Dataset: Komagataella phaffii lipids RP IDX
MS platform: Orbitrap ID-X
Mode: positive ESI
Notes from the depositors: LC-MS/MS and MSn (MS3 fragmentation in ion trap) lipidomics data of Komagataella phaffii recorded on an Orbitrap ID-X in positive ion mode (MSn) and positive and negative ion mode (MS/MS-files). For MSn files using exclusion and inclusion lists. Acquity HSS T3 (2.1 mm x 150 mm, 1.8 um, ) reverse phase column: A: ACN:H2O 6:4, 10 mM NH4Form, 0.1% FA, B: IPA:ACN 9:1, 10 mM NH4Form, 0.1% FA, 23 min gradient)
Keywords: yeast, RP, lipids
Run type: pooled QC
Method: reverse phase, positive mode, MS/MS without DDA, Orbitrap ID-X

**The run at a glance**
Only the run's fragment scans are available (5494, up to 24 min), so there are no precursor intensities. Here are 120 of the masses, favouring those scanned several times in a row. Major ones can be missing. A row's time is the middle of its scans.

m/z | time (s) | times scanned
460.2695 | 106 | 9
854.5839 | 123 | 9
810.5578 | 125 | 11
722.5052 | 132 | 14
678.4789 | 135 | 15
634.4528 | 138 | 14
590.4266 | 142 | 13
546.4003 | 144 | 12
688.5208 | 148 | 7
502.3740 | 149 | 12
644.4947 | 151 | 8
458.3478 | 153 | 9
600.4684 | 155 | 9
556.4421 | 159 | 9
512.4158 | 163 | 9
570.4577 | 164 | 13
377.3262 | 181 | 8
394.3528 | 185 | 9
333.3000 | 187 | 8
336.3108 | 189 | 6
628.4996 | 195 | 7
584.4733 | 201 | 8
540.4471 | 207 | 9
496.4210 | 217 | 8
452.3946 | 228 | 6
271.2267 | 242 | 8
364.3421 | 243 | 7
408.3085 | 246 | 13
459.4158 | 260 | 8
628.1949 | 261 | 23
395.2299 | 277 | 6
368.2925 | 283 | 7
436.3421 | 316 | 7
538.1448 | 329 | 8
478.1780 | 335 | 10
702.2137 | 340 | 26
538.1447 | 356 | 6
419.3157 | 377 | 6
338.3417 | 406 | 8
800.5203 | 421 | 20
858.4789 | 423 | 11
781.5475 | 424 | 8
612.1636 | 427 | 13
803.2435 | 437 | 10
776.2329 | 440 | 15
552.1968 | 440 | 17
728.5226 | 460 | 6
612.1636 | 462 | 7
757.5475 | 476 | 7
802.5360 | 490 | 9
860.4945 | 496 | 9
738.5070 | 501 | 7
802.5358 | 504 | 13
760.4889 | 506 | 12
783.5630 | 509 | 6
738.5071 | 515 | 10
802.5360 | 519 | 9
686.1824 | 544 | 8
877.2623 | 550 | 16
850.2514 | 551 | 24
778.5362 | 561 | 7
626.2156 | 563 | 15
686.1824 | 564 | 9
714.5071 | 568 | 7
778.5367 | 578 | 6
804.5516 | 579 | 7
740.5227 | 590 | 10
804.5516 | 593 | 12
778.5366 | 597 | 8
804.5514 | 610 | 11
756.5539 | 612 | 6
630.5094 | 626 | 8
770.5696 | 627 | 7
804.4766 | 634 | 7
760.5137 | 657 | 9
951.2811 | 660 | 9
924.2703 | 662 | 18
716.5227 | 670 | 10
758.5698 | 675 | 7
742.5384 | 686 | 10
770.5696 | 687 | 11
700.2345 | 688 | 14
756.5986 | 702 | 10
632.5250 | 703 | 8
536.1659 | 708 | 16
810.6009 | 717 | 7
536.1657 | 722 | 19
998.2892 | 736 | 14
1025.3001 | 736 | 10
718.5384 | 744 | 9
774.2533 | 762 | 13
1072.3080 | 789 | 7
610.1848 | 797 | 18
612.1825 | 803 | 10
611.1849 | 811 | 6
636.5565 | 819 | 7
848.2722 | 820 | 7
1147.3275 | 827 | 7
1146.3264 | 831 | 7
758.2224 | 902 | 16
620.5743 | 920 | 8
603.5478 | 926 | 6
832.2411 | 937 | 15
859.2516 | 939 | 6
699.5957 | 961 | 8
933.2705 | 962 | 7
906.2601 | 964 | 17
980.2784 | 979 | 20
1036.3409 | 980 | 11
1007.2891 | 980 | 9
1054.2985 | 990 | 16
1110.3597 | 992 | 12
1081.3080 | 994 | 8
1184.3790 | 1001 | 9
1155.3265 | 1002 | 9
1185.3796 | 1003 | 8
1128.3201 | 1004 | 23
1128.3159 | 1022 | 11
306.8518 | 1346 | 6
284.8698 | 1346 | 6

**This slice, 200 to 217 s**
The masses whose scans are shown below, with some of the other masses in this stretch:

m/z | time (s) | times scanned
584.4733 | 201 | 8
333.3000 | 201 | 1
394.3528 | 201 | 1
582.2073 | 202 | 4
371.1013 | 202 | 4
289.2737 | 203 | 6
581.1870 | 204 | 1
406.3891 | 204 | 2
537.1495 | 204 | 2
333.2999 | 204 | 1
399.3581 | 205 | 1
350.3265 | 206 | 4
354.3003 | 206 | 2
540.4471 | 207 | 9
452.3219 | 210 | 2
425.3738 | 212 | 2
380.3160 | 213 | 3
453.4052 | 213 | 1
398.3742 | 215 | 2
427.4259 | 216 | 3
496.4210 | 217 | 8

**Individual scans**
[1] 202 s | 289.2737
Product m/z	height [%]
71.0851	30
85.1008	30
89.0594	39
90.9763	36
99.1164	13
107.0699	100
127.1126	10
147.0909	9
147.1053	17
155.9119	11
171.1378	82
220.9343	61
Tentative composition C17H37O3+.

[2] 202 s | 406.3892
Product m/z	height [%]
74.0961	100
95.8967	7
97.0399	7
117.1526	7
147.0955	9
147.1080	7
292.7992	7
Low-mass fragments fit 97.0399 C4H5N2O+, 74.0961 C4H12N+.

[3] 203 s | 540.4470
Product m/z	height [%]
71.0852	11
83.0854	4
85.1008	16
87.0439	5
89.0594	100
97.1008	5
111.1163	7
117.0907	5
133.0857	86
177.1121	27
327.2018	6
Tentatively CCCCCCCCCCCCCCOCCOCCOCCOCCOCCOCCOCCO or a related isomer (C28H58O8, [M+NH4]+). Class: Organooxygen compounds.
Assigned peaks: 71.0852: C5H11+; 83.0854: C6H11+; 85.1008: C6H13+; 87.0439: C4H7O2+; 97.1008: C7H13+; 111.1163: C8H15+; 117.0907: C6H13O2+

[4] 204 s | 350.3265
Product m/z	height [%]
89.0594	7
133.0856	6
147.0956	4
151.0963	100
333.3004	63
Tentatively 2-[2-(2-tridecoxyethoxy)ethoxy]ethanol, CCCCCCCCCCCCCOCCOCCOCCO or a related isomer (C19H40O4, [M+NH4]+). Class: Organooxygen compounds.
Assigned peaks: 151.0963: C6H15O4+

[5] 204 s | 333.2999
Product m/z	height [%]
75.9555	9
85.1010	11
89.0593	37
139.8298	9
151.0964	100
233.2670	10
Comes out with scan 4, and together they fit one molecule, C19H40O4, as [M+NH4]+ there and [M+H]+ here. Tentatively 2-[2-(2-tridecoxyethoxy)ethoxy]ethanol, CCCCCCCCCCCCCOCCOCCOCCO or a related isomer (C19H40O4, [M+H]+). Class: Organooxygen compounds.
Assigned peaks: 85.1010: C6H13+; 151.0964: C6H15O4+

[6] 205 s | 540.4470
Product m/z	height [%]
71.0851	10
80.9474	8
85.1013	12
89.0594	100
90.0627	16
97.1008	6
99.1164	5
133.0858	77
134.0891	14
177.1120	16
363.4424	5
Ion C28H62NO8+, likely [M+NH4]+ of C28H58O8; structure open. Class: Organooxygen compounds.
Assigned peaks: 71.0851: C5H11+; 85.1013: C6H13+; 97.1008: C7H13+; 99.1164: C7H15+
Ranked candidates for C28H58O8 [M+NH4]+: CCCCCCCCCCCCCCOCCOCCOCCOCCOCCOCCOCCO (0.38); CCCCCCCCCCCCC(C)OCCOCCOCCOCCOCCOCCOCCO (in silico) (0.08); none of these (0.54)

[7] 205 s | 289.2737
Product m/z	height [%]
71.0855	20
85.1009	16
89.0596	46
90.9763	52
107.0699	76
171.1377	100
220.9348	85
Tentative composition C17H37O3+. Some main peaks are unassigned, so the spectrum may be mixed.

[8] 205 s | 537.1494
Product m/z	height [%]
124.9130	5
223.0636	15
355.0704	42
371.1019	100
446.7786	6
Likely siloxane background ion.

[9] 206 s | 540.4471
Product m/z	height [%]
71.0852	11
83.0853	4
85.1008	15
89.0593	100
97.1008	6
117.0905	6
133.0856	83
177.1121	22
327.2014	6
Tentatively CCCCCCCCCCCCCCOCCOCCOCCOCCOCCOCCOCCO or a related isomer (C28H58O8, [M+NH4]+). Class: Organooxygen compounds.
Assigned peaks: 71.0852: C5H11+; 83.0853: C6H11+; 85.1008: C6H13+; 97.1008: C7H13+; 117.0905: C6H13O2+; 327.2014: C14H31O8+

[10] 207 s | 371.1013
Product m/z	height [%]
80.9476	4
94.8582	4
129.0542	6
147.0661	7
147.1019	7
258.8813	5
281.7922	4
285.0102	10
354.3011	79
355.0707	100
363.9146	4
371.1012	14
Low-mass fragments fit 147.0661 C7H7N4+, 129.0542 C6H9O3+.

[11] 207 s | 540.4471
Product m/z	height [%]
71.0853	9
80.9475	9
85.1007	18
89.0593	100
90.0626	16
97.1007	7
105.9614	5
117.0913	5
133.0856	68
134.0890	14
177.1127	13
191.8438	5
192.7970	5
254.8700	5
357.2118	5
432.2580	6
Ion C28H62NO8+, likely [M+NH4]+ of C28H58O8; structure open. Class: Organooxygen compounds.
Assigned peaks: 71.0853: C5H11+; 85.1007: C6H13+; 97.1007: C7H13+; 117.0913: C6H13O2+
Ranked candidates for C28H58O8 [M+NH4]+: CCCCCCCCCCCCCCOCCOCCOCCOCCOCCOCCOCCO (0.38); CCCCCCCCCCCCC(C)OCCOCCOCCOCCOCCOCCOCCO (in silico) (0.08); none of these (0.54)

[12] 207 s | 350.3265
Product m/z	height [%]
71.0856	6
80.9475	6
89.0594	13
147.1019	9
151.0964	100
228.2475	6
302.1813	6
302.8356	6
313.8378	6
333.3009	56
Ion C19H44NO4+, likely [M+NH4]+ of C19H40O4; structure open. Class: Organooxygen compounds.
Assigned peaks: 71.0856: C5H11+; 147.1019: C7H15O3+; 151.0964: C6H15O4+
Ranked candidates for C19H40O4 [M+NH4]+: 2-[2-(2-tridecoxyethoxy)ethoxy]ethanol, CCCCCCCCCCCCCOCCOCCOCCO (0.50); none of these (0.50)

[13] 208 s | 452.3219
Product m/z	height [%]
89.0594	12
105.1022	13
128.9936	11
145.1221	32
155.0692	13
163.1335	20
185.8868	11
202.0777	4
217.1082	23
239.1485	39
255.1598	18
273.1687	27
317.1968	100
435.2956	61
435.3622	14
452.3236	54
Tentative composition C22H46NO8+.

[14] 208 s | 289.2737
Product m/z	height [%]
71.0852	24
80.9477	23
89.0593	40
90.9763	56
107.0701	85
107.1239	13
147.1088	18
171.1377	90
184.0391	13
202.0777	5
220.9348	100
Tentative composition C17H37O3+. Some main peaks are unassigned, so the spectrum may be mixed.

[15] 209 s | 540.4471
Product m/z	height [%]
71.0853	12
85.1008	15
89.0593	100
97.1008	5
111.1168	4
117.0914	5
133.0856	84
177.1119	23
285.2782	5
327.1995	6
Tentatively CCCCCCCCCCCCCCOCCOCCOCCOCCOCCOCCOCCO or a related isomer (C28H58O8, [M+NH4]+). Class: Organooxygen compounds.
Assigned peaks: 71.0853: C5H11+; 85.1008: C6H13+; 97.1008: C7H13+; 111.1168: C8H15+; 117.0914: C6H13O2+; 285.2782: C18H37O2+

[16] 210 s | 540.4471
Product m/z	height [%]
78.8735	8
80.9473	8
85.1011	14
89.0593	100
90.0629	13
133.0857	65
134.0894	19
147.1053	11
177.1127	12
Ion C28H62NO8+, likely [M+NH4]+ of C28H58O8; structure open. Class: Organooxygen compounds.
Assigned peaks: 85.1011: C6H13+
Ranked candidates for C28H58O8 [M+NH4]+: CCCCCCCCCCCCCCOCCOCCOCCOCCOCCOCCOCCO (0.38); CCCCCCCCCCCCC(C)OCCOCCOCCOCCOCCOCCOCCO (in silico) (0.08); none of these (0.54)

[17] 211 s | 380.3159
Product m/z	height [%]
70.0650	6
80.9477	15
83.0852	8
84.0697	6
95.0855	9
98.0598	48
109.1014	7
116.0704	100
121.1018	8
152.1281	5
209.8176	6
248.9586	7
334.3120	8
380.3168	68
Ion formula C23H42NO3+; adduct and structure open.
Assigned peaks: 70.0650: C4H8N+; 83.0852: C6H11+; 95.0855: C7H11+; 98.0598: C5H8NO+; 109.1014: C8H13+; 116.0704: C5H10NO2+; 121.1018: C9H13+; 380.3168: C23H42NO3+ precursor

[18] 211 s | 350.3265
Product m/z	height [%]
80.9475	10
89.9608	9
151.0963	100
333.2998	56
Tentatively 2-[2-(2-tridecoxyethoxy)ethoxy]ethanol, CCCCCCCCCCCCCOCCOCCOCCO or a related isomer (C19H40O4, [M+NH4]+). Class: Organooxygen compounds.
Assigned peaks: 151.0963: C6H15O4+; 333.2998: C19H41O4+

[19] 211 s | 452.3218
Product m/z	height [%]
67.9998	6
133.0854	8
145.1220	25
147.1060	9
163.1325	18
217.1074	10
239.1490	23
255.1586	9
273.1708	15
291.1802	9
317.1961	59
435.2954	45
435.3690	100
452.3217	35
Tentative composition C22H46NO8+. Some main peaks are unassigned, so the spectrum may be mixed.

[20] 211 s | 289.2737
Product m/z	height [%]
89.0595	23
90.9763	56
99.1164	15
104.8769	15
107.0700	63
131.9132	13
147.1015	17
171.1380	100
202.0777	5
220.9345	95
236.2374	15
Tentative composition C17H37O3+. Some main peaks are unassigned, so the spectrum may be mixed.

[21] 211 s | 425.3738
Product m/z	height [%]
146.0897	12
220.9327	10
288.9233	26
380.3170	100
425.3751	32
Tentative composition C25H49N2O3+.

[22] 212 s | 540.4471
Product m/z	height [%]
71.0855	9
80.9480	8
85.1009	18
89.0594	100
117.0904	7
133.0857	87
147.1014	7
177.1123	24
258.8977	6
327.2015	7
Tentatively CCCCCCCCCCCCCCOCCOCCOCCOCCOCCOCCOCCO or a related isomer (C28H58O8, [M+NH4]+). Class: Organooxygen compounds.
Assigned peaks: 71.0855: C5H11+; 85.1009: C6H13+; 117.0904: C6H13O2+; 147.1014: C7H15O3+; 327.2015: C14H31O8+

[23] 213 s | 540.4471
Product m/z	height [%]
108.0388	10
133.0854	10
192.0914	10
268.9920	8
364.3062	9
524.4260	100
Ion formula C28H62NO8+; adduct and structure open. This scan alone may not settle the call.

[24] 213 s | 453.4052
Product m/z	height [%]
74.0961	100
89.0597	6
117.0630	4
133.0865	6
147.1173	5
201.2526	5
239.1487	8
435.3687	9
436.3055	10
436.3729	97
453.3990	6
Low-mass fragments fit 89.0597 C4H9O2+, 74.0961 C4H12N+.

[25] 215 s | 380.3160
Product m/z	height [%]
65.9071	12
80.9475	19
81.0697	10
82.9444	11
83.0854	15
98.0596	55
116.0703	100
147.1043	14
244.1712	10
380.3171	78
Ion C23H42NO3+, likely [M+H]+ of C23H41NO3; structure open.
Assigned peaks: 81.0697: C6H9+; 83.0854: C6H11+; 98.0596: C5H8NO+; 116.0703: C5H10NO2+; 147.1043: C10H13N+•; 380.3171: C23H42NO3+ precursor

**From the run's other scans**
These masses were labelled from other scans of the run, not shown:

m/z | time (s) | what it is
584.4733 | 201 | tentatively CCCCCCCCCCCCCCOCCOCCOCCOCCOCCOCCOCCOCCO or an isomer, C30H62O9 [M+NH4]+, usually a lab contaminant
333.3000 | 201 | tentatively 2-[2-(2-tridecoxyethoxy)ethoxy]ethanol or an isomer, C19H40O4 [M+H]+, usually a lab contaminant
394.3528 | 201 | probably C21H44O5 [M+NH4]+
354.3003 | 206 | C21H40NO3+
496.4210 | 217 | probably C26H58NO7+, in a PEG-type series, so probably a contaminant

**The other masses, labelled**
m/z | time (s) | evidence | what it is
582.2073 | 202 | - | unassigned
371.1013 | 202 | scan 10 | unassigned
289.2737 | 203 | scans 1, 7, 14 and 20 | tentatively C17H37O3+
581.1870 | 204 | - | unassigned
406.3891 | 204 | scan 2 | unassigned
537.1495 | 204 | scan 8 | probably a siloxane background ion
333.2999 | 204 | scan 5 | tentatively 2-[2-(2-tridecoxyethoxy)ethoxy]ethanol or an isomer, C19H40O4 [M+H]+, usually a lab contaminant
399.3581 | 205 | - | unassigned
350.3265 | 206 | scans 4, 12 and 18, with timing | probably [M+NH4]+ of the molecule that gives 333.2999 (tentatively 2-[2-(2-tridecoxyethoxy)ethoxy]ethanol or an isomer), usually a lab contaminant
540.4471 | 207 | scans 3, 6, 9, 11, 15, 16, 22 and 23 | tentatively CCCCCCCCCCCCCCOCCOCCOCCOCCOCCOCCOCCO or an isomer, C28H58O8 [M+NH4]+, usually a lab contaminant
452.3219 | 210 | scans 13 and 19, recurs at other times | tentatively C22H46NO8+ (perhaps background, or a peak's tail)
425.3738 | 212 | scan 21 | tentatively C25H49N2O3+
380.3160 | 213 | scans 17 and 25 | probably C23H41NO3 [M+H]+
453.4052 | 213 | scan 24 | unassigned
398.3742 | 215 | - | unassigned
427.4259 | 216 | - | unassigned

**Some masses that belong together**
- At 204 s, 2 masses probably come from one molecule, tentatively 2-[2-(2-tridecoxyethoxy)ethoxy]ethanol or an isomer (C19H40O4), usually a lab contaminant: 333.2999 [M+H]+ and 350.3265 [M+NH4]+.